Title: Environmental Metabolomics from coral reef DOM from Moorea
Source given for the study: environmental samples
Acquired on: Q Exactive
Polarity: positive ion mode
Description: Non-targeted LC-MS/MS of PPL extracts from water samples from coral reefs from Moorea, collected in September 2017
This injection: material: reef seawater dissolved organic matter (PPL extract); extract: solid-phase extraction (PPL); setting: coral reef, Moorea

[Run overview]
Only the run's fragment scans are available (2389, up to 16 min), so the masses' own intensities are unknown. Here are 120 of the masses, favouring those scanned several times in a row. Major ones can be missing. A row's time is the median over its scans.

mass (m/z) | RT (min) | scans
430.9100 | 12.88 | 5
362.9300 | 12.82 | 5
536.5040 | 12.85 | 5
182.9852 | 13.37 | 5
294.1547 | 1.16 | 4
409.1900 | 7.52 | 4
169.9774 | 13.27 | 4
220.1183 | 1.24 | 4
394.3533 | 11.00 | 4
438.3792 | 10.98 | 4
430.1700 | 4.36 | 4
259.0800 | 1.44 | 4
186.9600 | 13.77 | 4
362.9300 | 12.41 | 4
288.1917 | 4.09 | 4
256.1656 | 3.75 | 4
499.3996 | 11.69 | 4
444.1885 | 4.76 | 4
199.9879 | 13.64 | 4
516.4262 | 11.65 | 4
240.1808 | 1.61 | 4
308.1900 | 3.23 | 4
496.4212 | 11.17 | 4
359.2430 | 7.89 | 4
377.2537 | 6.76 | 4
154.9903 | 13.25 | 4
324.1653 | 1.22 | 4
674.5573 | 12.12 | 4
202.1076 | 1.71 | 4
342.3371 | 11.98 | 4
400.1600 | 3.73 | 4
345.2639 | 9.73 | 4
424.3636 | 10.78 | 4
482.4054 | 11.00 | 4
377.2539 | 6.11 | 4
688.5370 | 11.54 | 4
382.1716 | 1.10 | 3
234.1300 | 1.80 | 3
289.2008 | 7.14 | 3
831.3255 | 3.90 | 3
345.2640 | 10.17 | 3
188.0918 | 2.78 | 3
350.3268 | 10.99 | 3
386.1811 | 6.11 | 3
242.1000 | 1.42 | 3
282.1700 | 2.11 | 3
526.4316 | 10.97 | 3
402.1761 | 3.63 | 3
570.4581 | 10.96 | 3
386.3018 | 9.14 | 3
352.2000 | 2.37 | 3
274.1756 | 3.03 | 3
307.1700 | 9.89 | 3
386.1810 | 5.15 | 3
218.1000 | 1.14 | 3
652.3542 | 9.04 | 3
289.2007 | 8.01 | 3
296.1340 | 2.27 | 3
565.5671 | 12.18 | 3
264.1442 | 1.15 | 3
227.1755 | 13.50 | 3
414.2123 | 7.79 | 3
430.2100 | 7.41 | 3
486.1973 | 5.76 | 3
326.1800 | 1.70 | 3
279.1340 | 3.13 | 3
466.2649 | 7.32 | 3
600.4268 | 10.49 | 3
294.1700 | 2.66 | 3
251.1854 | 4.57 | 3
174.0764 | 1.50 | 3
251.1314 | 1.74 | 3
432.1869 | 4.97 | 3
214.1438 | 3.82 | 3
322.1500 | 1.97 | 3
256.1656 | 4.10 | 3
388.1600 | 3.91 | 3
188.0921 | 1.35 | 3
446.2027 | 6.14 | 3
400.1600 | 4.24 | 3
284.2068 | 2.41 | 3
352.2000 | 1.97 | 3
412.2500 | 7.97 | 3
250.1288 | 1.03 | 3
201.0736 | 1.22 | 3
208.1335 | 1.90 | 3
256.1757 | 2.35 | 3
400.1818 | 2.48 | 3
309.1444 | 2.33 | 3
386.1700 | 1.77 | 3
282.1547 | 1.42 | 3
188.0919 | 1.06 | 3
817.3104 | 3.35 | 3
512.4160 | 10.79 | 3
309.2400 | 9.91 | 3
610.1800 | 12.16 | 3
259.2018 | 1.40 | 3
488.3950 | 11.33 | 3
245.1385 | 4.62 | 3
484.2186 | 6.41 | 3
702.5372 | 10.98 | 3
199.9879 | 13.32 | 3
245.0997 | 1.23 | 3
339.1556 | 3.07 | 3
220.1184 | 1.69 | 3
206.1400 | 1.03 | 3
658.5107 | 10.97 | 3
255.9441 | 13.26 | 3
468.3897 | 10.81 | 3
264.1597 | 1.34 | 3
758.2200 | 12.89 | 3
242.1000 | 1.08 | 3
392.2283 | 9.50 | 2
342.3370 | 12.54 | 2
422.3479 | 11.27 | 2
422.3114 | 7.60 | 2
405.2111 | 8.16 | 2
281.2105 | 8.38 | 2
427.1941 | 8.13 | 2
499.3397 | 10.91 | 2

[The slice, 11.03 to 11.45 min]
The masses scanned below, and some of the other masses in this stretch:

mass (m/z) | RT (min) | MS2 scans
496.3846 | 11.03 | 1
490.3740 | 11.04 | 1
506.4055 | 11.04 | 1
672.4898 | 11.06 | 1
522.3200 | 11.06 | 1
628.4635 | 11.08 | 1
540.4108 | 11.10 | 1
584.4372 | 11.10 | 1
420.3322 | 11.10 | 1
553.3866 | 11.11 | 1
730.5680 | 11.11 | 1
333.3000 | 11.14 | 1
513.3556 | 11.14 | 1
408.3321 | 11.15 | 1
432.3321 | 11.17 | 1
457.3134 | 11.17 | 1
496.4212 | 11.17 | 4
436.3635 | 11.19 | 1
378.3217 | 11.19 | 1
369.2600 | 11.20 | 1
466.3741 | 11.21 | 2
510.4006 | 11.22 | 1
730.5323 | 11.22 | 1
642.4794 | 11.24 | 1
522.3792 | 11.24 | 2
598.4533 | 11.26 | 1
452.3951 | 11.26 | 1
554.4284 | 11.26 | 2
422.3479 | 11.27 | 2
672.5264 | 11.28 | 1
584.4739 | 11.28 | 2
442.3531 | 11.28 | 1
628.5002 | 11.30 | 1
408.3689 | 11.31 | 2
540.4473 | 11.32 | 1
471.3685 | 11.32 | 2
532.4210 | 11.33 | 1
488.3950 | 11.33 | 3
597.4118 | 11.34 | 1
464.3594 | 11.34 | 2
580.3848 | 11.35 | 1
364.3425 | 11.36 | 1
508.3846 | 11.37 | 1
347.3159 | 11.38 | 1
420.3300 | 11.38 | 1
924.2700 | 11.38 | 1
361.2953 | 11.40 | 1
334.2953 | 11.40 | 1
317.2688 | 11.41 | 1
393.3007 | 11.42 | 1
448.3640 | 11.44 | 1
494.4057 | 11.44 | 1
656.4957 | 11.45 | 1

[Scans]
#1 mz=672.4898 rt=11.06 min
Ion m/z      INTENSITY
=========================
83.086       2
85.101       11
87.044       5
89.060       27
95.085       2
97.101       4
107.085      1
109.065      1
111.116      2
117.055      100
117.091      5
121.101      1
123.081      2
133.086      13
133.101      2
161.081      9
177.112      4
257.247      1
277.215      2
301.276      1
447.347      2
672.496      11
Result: [M+NH4]+ of C33H66O12; a weak lead is CCCCCCCCCCCCOCCOCCOCCOCCOCCOCCOCCOCCOCCOCC(=O)OC or something close to it. Confidence 0.67. Class: Carboxylic acids and derivatives.
Peak formulas, by exact mass: 85.101 C6H13+ | 87.044 C4H7O2+ | 89.060 C4H9O2+ | 117.055 C5H9O3+ | 117.091 C6H13O2+ | 133.086 C6H13O3+ | 161.081 C7H13O4+ | 672.496 precursor

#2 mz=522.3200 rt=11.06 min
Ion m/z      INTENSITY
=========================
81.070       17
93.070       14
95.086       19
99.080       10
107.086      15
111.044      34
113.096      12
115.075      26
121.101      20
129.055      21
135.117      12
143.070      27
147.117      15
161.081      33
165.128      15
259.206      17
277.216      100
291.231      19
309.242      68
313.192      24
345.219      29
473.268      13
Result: By mass alone: 165.128 C11H17O+, 161.081 C7H13O4+, 147.117 C11H15+, 143.070 C7H11O3+, 135.117 C10H15+, 129.055 C6H9O3+, 121.101 C9H13+, 115.075 C6H11O2+, 113.096 C7H13O+, 111.044 C6H7O2+, 107.086 C8H11+, 99.080 C6H11O+, 95.086 C7H11+, 93.070 C7H9+, 81.070 C6H9+. Formula candidates: C25H49NO8P+ 0.17.

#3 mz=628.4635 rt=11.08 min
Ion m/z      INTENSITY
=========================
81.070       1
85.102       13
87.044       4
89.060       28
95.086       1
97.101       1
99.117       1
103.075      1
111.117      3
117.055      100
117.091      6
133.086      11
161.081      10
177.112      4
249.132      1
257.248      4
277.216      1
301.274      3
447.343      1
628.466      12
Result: [M+NH4]+ of C31H62O11; a weak lead is CCCCCCCCCCCCOCCOCCOCCOCCOCCOCCOCCOCCOCC(=O)OC or something close to it. Confidence 0.65. Class: Carboxylic acids and derivatives.
Peak formulas, by exact mass: 85.102 C6H13+ | 87.044 C4H7O2+ | 89.060 C4H9O2+ | 117.055 C5H9O3+ | 117.091 C6H13O2+ | 133.086 C6H13O3+ | 161.081 C7H13O4+ | 177.112 C8H17O4+ | 628.466 precursor

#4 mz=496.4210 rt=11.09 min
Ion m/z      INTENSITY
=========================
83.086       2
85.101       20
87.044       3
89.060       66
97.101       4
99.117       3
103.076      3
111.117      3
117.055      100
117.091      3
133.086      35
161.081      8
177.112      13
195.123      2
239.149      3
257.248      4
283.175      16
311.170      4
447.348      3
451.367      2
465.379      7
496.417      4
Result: C26H58NO7+; most likely C26H54O7 as [M+NH4]+. No structure assigned. Confidence 0.92. Class: Organooxygen compounds.
Peak formulas, by exact mass: 85.101 C6H13+ | 117.055 C5H9O3+ | 161.081 C7H13O4+ | 257.248 C16H33O2+ | 283.175 C12H27O7+ | 465.379 C25H53O7+ | 496.417 precursor
Ranked candidates for C26H54O7 [M+NH4]+: 3,6,9,12,15,18-Hexaoxadotriacontan-1-ol, CCCCCCCCCCCCCCOCCOCCOCCOCCOCCOCCO: 11% | CCCCCCCCCCCCCOCCOCCOCCOCCOCCOCCOC: 5% | not listed: 84%

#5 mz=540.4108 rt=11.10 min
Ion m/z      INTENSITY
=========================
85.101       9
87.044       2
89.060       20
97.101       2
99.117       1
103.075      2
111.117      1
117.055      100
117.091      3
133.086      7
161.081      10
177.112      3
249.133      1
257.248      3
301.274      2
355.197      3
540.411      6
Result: [M+NH4]+ of C27H54O9; probably CCCCCCCCCCCCOCCOCCOCCOCCOCCOCCOCC(=O)OC or a near isomer. Confidence 0.74. Class: Carboxylic acids and derivatives.
Peak formulas, by exact mass: 85.101 C6H13+ | 89.060 C4H9O2+ | 117.055 C5H9O3+ | 133.086 C6H13O3+ | 161.081 C7H13O4+ | 540.411 precursor

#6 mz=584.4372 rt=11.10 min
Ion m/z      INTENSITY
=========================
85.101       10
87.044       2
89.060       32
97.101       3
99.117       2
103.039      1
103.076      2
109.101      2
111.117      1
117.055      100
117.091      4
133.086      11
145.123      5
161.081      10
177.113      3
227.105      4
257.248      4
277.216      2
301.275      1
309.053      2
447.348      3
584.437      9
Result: [M+NH4]+ of C29H58O10; a weak lead is CCCCCCCCCCCCOCCOCCOCCOCCOCCOCCOCCOCC(=O)OC or something close to it. Confidence 0.61. Class: Carboxylic acids and derivatives.
Peak formulas, by exact mass: 85.101 C6H13+ | 89.060 C4H9O2+ | 117.055 C5H9O3+ | 133.086 C6H13O3+ | 145.123 C8H17O2+ | 161.081 C7H13O4+ | 584.437 precursor

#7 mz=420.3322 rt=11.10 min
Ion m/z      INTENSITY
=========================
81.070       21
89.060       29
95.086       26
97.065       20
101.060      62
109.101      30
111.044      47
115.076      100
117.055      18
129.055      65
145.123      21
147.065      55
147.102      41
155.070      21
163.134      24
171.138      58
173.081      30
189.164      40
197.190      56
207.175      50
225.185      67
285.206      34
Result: C22H46NO6+; most likely C22H42O6 as [M+NH4]+. No structure assigned. Confidence 0.93.
Peak formulas, by exact mass: 81.070 C6H9+ | 95.086 C7H11+ | 97.065 C6H9O+ | 101.060 C5H9O2+ | 109.101 C8H13+ | 111.044 C6H7O2+ | 115.076 C6H11O2+ | 117.055 C5H9O3+ | 129.055 C6H9O3+ | 145.123 C8H17O2+ | 147.065 C6H11O4+ | 147.102 C7H15O3+ | 155.070 C8H11O3+ | 163.134 C8H19O3+ | 171.138 C10H19O2+ | 173.081 C8H13O4+ | 189.164 C14H21+ | 197.190 C13H25O+ | 207.175 C14H23O+ | 225.185 C14H25O2+

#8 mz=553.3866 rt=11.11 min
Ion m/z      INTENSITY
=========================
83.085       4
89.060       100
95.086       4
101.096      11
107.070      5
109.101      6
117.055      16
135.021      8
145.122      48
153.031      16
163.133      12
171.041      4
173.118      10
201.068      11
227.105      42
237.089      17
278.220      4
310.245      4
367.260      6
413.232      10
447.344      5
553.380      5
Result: By mass alone: 173.118 C9H17O3+, 163.133 C8H19O3+, 145.122 C8H17O2+, 117.055 C5H9O3+, 109.101 C8H13+, 101.096 C6H13O+, 89.060 C4H9O2+. Possible markers: 89.060 (polyethylene glycol unit). Formula candidates: C33H54NaO5+ 0.11.

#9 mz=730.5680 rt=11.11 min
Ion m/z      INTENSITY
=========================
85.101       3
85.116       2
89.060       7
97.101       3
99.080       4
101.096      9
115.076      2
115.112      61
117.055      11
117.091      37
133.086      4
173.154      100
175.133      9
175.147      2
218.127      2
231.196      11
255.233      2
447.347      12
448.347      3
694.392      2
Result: C37H80NO12+; most likely C37H76O12 as [M+NH4]+. No structure assigned. Confidence 0.90. Class: Organooxygen compounds.
Peak formulas, by exact mass: 89.060 C4H9O2+ | 101.096 C6H13O+ | 115.112 C7H15O+ | 117.055 C5H9O3+ | 117.091 C6H13O2+ | 173.154 C10H21O2+ | 175.133 C9H19O3+ | 231.196 C13H27O3+
Ranked candidates for C37H76O12 [M+NH4]+: CCCCOCC(C)OCC(C)OCC(C)OCC(C)OCC(C)OCC(C)OCC(C)OCC(C)OCC(C)OCC(C)OCC(C)O: 38% | CCCCOC(C)COC(C)COC(C)COC(C)COC(C)COC(C)COC(C)COC(C)COC(C)COC(C)COC(C)CO: 13% | CCCCOCCCOCCCOCCCOCCCOCCCOCCCOCCCOCCCOCCCOCCCOCCCO: 3% | not listed: 46%

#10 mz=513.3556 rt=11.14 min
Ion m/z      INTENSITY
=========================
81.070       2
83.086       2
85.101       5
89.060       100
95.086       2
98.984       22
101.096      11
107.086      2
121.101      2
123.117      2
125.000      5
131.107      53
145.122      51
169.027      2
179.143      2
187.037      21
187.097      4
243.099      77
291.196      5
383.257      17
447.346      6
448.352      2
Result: C25H54O8P+; most likely C25H53O8P as [M+H]+. No structure assigned. Confidence 0.78.
Peak formulas, by exact mass: 85.101 C6H13+ | 89.060 C4H9O2+ | 98.984 H4O4P+ | 101.096 C6H13O+ | 125.000 C2H6O4P+ | 131.107 C7H15O2+ | 145.122 C8H17O2+ | 187.037 C4H12O6P+ | 187.097 C9H15O4+ | 243.099 C8H20O6P+ | 383.257 C18H40O6P+

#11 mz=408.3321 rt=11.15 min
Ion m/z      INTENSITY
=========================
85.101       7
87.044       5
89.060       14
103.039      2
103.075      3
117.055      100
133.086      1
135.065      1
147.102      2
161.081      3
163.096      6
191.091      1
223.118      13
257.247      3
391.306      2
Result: [M+NH4]+ of C21H42O6; probably methyl 2-[2-[2-(2-dodecoxyethoxy)ethoxy]ethoxy]acetate, CCCCCCCCCCCCOCCOCCOCCOCC(=O)OC or a near isomer. Confidence 0.73.
Peak formulas, by exact mass: 85.101 C6H13+ | 87.044 C4H7O2+ | 117.055 C5H9O3+ | 163.096 C7H15O4+ | 223.118 C9H19O6+

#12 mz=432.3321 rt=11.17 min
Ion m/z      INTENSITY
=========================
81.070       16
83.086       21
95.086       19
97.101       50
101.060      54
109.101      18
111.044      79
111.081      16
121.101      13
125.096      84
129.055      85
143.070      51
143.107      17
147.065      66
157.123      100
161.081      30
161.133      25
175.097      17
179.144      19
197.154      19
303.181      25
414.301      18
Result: C23H46NO6+; most likely C23H42O6 as [M+NH4]+. No structure assigned. Confidence 0.96. Class: Fatty Acyls.
Peak formulas, by exact mass: 81.070 C6H9+ | 83.086 C6H11+ | 95.086 C7H11+ | 97.101 C7H13+ | 101.060 C5H9O2+ | 109.101 C8H13+ | 111.044 C6H7O2+ | 111.081 C7H11O+ | 121.101 C9H13+ | 125.096 C8H13O+ | 129.055 C6H9O3+ | 143.070 C7H11O3+ | 143.107 C8H15O2+ | 147.065 C6H11O4+ | 157.123 C9H17O2+ | 161.081 C7H13O4+ | 161.133 C12H17+ | 175.097 C8H15O4+ | 179.144 C12H19O+ | 197.154 C12H21O2+ | 303.181 C15H27O6+

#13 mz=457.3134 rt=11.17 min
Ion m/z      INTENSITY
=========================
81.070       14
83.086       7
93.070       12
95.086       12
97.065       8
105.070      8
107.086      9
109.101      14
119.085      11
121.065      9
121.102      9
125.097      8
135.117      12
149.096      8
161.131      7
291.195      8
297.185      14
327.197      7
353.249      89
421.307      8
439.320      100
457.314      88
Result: Composition C23H46NaO7+; not identified further. This ion alone may not settle the call.

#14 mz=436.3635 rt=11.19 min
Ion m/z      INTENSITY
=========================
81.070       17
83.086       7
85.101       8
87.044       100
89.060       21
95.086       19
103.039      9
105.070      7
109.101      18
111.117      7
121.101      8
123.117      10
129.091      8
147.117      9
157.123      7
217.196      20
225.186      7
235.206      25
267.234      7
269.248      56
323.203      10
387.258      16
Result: Best ion formula, uncertain: C23H50NO6+. This ion alone may not settle the call. Confidence 0.63.
Peak formulas, by exact mass: 81.070 C6H9+ | 83.086 C6H11+ | 85.101 C6H13+ | 87.044 C4H7O2+ | 95.086 C7H11+ | 103.039 C4H7O3+ | 105.070 C8H9+ | 109.101 C8H13+ | 111.117 C8H15+ | 121.101 C9H13+ | 123.117 C9H15+ | 129.091 C7H13O2+ | 147.117 C11H15+ | 157.123 C9H17O2+ | 217.196 C16H25+ | 225.186 C14H25O2+ | 235.206 C16H27O+

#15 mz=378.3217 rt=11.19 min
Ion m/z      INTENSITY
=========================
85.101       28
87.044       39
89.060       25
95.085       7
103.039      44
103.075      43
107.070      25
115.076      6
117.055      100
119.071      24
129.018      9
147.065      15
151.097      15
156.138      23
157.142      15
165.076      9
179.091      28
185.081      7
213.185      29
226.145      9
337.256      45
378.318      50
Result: Best ion formula, uncertain: C20H44NO5+. Confidence 0.86.
Peak formulas, by exact mass: 85.101 C6H13+ | 87.044 C4H7O2+ | 95.085 C7H11+ | 103.039 C4H7O3+ | 103.075 C5H11O2+ | 107.070 C4H11O3+ | 115.076 C6H11O2+ | 117.055 C5H9O3+ | 119.071 C5H11O3+ | 147.065 C6H11O4+ | 151.097 C6H15O4+ | 156.138 C9H18NO+ | 165.076 C6H13O5+ | 179.091 C7H15O5+ | 378.318 precursor

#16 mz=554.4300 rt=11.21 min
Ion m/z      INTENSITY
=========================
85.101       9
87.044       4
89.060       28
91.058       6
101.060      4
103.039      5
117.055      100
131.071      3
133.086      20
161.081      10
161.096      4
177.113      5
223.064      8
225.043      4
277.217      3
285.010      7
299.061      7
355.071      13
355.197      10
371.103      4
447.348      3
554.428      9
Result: By mass alone: 161.081 C7H13O4+, 133.086 C6H13O3+, 117.055 C5H9O3+, 89.060 C4H9O2+, 85.101 C6H13+. Possible markers: 133.086 (polyethylene glycol unit), 89.060 (polyethylene glycol unit).

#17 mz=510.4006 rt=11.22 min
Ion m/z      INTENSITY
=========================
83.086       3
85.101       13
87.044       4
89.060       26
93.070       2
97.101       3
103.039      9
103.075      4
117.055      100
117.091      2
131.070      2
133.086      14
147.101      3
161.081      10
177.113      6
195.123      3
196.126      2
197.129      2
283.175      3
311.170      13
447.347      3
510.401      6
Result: [M+NH4]+ of C26H52O8; a weak lead is CCCCCCCCCCCCCOCCOCCOCCOCCOCCOCC(=O)OC or something close to it. Confidence 0.52. Class: Carboxylic acids and derivatives.
Peak formulas, by exact mass: 85.101 C6H13+ | 87.044 C4H7O2+ | 89.060 C4H9O2+ | 103.039 C4H7O3+ | 103.075 C5H11O2+ | 117.055 C5H9O3+ | 133.086 C6H13O3+ | 161.081 C7H13O4+ | 177.113 C8H17O4+ | 311.170 C13H27O8+ | 510.401 precursor

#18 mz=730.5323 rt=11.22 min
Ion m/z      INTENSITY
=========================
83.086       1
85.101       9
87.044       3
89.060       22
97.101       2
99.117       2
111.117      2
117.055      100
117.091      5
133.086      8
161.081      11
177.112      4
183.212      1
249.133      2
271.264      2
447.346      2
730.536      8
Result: [M+NH4]+ of C36H72O13; a weak lead is CCCCCCCCCCCCCOCCOCCOCCOCCOCCOCCOCCOCCOCCOCCOCC(=O)OC or something close to it. Confidence 0.57. Class: Carboxylic acids and derivatives.
Peak formulas, by exact mass: 85.101 C6H13+ | 89.060 C4H9O2+ | 117.055 C5H9O3+ | 117.091 C6H13O2+ | 133.086 C6H13O3+ | 161.081 C7H13O4+ | 730.536 precursor

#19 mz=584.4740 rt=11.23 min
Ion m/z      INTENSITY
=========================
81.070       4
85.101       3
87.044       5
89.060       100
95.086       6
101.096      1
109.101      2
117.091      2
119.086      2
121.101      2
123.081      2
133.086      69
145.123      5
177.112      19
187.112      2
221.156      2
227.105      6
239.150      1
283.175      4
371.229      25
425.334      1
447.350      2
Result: [M+NH4]+ of C30H62O9; a weak lead is CCCCCCCCCCCCCCOCCOCCOCCOCCOCCOCCOCCOCCO or something close to it. Confidence 0.58. Class: Organooxygen compounds.
Peak formulas, by exact mass: 87.044 C4H7O2+ | 89.060 C4H9O2+ | 95.086 C7H11+ | 133.086 C6H13O3+ | 145.123 C8H17O2+ | 177.112 C8H17O4+ | 283.175 C12H27O7+ | 371.229 C16H35O9+

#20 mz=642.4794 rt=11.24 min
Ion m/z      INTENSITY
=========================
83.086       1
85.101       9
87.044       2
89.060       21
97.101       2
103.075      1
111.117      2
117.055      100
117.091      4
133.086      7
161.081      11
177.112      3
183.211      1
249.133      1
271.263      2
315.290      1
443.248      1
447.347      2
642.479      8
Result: [M+NH4]+ of C32H64O11; a weak lead is CCCCCCCCCCCCCOCCOCCOCCOCCOCCOCCOCCOCCOCC(=O)OC or something close to it. Confidence 0.57. Class: Carboxylic acids and derivatives.
Peak formulas, by exact mass: 85.101 C6H13+ | 89.060 C4H9O2+ | 117.055 C5H9O3+ | 133.086 C6H13O3+ | 161.081 C7H13O4+ | 642.479 precursor

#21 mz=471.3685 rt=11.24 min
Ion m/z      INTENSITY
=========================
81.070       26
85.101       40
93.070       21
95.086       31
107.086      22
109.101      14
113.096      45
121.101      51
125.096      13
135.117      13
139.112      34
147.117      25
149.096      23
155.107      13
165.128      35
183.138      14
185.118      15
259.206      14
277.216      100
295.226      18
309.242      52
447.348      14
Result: Formula candidates: C27H51O6+ 0.81. Top candidate: [M+H]+ of C27H50O6. Assuming C27H51O6+: assigned ions: 309.242 C19H33O3+, 295.226 C18H31O3+, 259.206 C18H27O+, 185.118 C10H17O3+, 183.138 C11H19O2+, 165.128 C11H17O+, 155.107 C9H15O2+, 149.096 C10H13O+, 147.117 C11H15+, 139.112 C9H15O+, 135.117 C10H15+, 125.096 C8H13O+, 121.101 C9H13+, 113.096 C7H13O+, 109.101 C8H13+, 107.086 C8H11+, 95.086 C7H11+, 93.070 C7H9+, 85.101 C6H13+, 81.070 C6H9+.

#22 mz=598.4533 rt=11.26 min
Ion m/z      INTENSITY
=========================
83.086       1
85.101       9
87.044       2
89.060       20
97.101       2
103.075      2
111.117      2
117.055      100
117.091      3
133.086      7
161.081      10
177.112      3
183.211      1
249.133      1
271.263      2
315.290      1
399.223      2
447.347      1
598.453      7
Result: [M+NH4]+ of C30H60O10; a weak lead is CCCCCCCCCCCCCOCCOCCOCCOCCOCCOCCOCCOCC(=O)OC or something close to it. Confidence 0.62. Class: Carboxylic acids and derivatives.
Peak formulas, by exact mass: 85.101 C6H13+ | 89.060 C4H9O2+ | 117.055 C5H9O3+ | 133.086 C6H13O3+ | 161.081 C7H13O4+ | 598.453 precursor

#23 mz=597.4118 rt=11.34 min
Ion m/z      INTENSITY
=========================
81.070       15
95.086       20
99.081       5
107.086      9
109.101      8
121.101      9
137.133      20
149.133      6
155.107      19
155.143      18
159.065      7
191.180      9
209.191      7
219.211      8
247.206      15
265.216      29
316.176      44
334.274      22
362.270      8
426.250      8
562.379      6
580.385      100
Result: C32H57N2O8+; most likely C32H53NO8 as [M+NH4]+. No structure assigned. Confidence 0.90.
Peak formulas, by exact mass: 81.070 C6H9+ | 95.086 C7H11+ | 99.081 C6H11O+ | 107.086 C8H11+ | 109.101 C8H13+ | 121.101 C9H13+ | 137.133 C10H17+ | 149.133 C11H17+ | 155.107 C9H15O2+ | 155.143 C10H19O+ | 159.065 C7H11O4+ | 191.180 C14H23+ | 209.191 C14H25O+ | 219.211 C16H27+ | 247.206 C17H27O+ | 265.216 C17H29O2+ | 316.176 C15H26NO6+ | 334.274 C21H36NO2+ | 362.270 C22H36NO3+ | 426.250 C22H36NO7+ | 580.385 C32H54NO8+

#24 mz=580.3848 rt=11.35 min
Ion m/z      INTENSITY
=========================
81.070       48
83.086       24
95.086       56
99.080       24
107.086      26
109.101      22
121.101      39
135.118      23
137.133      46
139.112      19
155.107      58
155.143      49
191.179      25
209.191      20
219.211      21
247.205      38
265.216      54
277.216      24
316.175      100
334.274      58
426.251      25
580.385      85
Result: Comes out with scan 23, and together they fit one molecule, C32H53NO8, as [M+NH4]+ there and [M+H]+ here. So this ion is probably C32H54NO8+.
Peak formulas, by exact mass: 81.070 C6H9+ | 83.086 C6H11+ | 95.086 C7H11+ | 99.080 C6H11O+ | 107.086 C8H11+ | 109.101 C8H13+ | 121.101 C9H13+ | 135.118 C10H15+ | 137.133 C10H17+ | 139.112 C9H15O+ | 155.107 C9H15O2+ | 155.143 C10H19O+ | 191.179 C14H23+ | 209.191 C14H25O+ | 219.211 C16H27+ | 247.205 C17H27O+ | 265.216 C17H29O2+ | 277.216 C18H29O2+ | 316.175 C15H26NO6+ | 334.274 C21H36NO2+ | 580.385 precursor

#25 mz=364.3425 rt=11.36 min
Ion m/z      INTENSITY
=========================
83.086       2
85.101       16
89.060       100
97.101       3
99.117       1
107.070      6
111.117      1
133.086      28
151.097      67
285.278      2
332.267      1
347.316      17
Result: [M+NH4]+ of C20H42O4; a weak lead is 2-[2-(2-tetradecoxyethoxy)ethoxy]ethanol, CCCCCCCCCCCCCCOCCOCCOCCO or something close to it. Confidence 0.61. Class: Organooxygen compounds.
Peak formulas, by exact mass: 85.101 C6H13+ | 107.070 C4H11O3+ | 151.097 C6H15O4+ | 347.316 C20H43O4+

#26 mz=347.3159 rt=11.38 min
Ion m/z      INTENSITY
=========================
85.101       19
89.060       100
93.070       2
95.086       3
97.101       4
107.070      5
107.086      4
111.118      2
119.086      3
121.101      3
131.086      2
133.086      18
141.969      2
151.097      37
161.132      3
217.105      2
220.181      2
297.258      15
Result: Comes out with scan 25, and the two masses fit one molecule, C20H42O4, as [M+NH4]+ there and [M+H]+ here. So this ion is probably C20H43O4+.
Peak formulas, by exact mass: 85.101 C6H13+ | 107.070 C4H11O3+ | 151.097 C6H15O4+

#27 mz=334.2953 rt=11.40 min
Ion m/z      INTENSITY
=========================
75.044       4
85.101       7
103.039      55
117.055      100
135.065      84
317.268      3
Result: Composition C18H40NO4+; not identified further. Confidence 1.00.
Peak formulas, by exact mass: 85.101 C6H13+ | 103.039 C4H7O3+ | 117.055 C5H9O3+ | 135.065 C5H11O4+

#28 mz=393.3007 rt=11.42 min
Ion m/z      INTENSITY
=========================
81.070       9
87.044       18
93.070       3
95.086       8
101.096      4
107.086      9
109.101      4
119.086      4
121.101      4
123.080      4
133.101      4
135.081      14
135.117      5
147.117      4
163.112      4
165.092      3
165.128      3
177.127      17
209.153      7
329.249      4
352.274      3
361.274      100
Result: Composition C24H41O4+; not identified further. Confidence 0.99.
Peak formulas, by exact mass: 81.070 C6H9+ | 87.044 C4H7O2+ | 95.086 C7H11+ | 101.096 C6H13O+ | 107.086 C8H11+ | 133.101 C10H13+ | 135.081 C9H11O+ | 135.117 C10H15+ | 163.112 C11H15O+ | 177.127 C12H17O+ | 209.153 C13H21O2+ | 361.274 C23H37O3+

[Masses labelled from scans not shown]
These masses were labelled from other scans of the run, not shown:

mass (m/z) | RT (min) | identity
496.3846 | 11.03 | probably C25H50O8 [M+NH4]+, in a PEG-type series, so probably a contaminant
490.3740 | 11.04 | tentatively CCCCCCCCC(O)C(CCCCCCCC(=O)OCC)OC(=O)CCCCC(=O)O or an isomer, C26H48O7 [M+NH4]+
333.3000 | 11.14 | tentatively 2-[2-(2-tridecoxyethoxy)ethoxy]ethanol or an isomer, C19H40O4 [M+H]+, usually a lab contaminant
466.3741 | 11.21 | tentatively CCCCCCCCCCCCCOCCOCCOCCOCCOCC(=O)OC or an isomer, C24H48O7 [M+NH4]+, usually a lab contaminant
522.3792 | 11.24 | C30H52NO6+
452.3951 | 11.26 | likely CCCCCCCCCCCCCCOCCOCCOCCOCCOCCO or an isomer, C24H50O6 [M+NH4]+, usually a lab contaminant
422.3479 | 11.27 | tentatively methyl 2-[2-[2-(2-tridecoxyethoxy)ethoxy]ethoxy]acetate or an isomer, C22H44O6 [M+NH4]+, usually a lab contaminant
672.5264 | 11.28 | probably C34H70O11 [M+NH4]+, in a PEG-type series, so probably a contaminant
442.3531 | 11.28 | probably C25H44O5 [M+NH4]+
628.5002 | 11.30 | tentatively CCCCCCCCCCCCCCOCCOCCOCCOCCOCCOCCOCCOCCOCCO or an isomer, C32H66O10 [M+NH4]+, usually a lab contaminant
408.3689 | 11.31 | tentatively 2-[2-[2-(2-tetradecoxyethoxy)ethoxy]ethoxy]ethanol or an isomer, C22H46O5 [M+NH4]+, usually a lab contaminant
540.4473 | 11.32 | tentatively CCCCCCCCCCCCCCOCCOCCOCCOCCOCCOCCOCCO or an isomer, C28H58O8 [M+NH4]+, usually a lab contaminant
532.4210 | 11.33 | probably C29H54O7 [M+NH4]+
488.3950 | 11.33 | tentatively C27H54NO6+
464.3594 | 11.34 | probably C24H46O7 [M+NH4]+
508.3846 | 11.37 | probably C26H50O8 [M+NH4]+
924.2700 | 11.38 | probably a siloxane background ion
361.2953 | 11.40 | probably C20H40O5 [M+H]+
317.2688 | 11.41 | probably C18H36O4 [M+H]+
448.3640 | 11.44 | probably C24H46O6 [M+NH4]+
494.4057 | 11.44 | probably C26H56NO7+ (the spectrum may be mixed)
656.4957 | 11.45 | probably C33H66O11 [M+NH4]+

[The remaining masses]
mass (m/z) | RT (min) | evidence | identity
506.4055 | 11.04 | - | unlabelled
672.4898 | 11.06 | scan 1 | tentatively CCCCCCCCCCCCOCCOCCOCCOCCOCCOCCOCCOCCOCCOCC(=O)OC or an isomer, C33H66O12 [M+NH4]+, usually a lab contaminant
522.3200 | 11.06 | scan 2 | unlabelled
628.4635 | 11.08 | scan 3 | tentatively CCCCCCCCCCCCOCCOCCOCCOCCOCCOCCOCCOCCOCC(=O)OC or an isomer, C31H62O11 [M+NH4]+, usually a lab contaminant
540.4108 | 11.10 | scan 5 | likely CCCCCCCCCCCCOCCOCCOCCOCCOCCOCCOCC(=O)OC or an isomer, C27H54O9 [M+NH4]+, usually a lab contaminant
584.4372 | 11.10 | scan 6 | tentatively CCCCCCCCCCCCOCCOCCOCCOCCOCCOCCOCCOCC(=O)OC or an isomer, C29H58O10 [M+NH4]+, usually a lab contaminant
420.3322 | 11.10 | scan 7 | probably C22H42O6 [M+NH4]+
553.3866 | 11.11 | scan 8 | unlabelled
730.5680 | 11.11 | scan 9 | probably C37H76O12 [M+NH4]+
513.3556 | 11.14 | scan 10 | probably C25H53O8P [M+H]+
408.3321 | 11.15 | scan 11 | likely methyl 2-[2-[2-(2-dodecoxyethoxy)ethoxy]ethoxy]acetate or an isomer, C21H42O6 [M+NH4]+, usually a lab contaminant
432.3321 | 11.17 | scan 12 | probably C23H42O6 [M+NH4]+
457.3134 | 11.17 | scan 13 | probably C23H46NaO7+
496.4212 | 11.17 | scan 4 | probably C26H54O7 [M+NH4]+, in a PEG-type series, so probably a contaminant
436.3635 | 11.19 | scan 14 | tentatively C23H50NO6+
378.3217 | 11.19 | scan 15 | tentatively C20H44NO5+, in a PEG-type series, so probably a contaminant
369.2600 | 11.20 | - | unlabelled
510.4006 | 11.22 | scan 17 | tentatively CCCCCCCCCCCCCOCCOCCOCCOCCOCCOCC(=O)OC or an isomer, C26H52O8 [M+NH4]+, usually a lab contaminant
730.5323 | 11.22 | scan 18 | tentatively CCCCCCCCCCCCCOCCOCCOCCOCCOCCOCCOCCOCCOCCOCCOCC(=O)OC or an isomer, C36H72O13 [M+NH4]+, usually a lab contaminant
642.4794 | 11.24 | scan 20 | tentatively CCCCCCCCCCCCCOCCOCCOCCOCCOCCOCCOCCOCCOCC(=O)OC or an isomer, C32H64O11 [M+NH4]+, usually a lab contaminant
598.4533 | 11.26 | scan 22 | tentatively CCCCCCCCCCCCCOCCOCCOCCOCCOCCOCCOCCOCC(=O)OC or an isomer, C30H60O10 [M+NH4]+, usually a lab contaminant
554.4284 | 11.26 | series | likely an ethoxylated polymer, one of a series 44.026 Da apart in neutral mass
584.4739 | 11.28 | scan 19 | tentatively CCCCCCCCCCCCCCOCCOCCOCCOCCOCCOCCOCCOCCO or an isomer, C30H62O9 [M+NH4]+, usually a lab contaminant
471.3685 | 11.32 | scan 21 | unlabelled
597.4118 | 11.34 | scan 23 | probably C32H53NO8 [M+NH4]+
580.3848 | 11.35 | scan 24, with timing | probably [M+H]+ of the molecule that gives 597.4118 (C32H53NO8)
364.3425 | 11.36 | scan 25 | tentatively 2-[2-(2-tetradecoxyethoxy)ethoxy]ethanol or an isomer, C20H42O4 [M+NH4]+, usually a lab contaminant
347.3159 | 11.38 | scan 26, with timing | probably [M+H]+ of the molecule that gives 364.3425 (tentatively 2-[2-(2-tetradecoxyethoxy)ethoxy]ethanol or an isomer), usually a lab contaminant
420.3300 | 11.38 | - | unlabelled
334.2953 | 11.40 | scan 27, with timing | probably [M+NH4]+ of the molecule that gives 317.2688 (C18H36O4)
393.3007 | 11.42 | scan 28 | C24H41O4+

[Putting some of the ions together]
- At 11.34 min, 2 masses probably come from one molecule, C32H53NO8: 597.4118 [M+NH4]+ and 580.3848 [M+H]+.
- At 11.36 min, 2 masses probably come from one molecule, tentatively 2-[2-(2-tetradecoxyethoxy)ethoxy]ethanol or an isomer (C20H42O4), usually a lab contaminant: 364.3425 [M+NH4]+ and 347.3159 [M+H]+.
- At 11.41 min, 2 masses probably come from one molecule, C18H36O4: 317.2688 [M+H]+ and 334.2953 [M+NH4]+.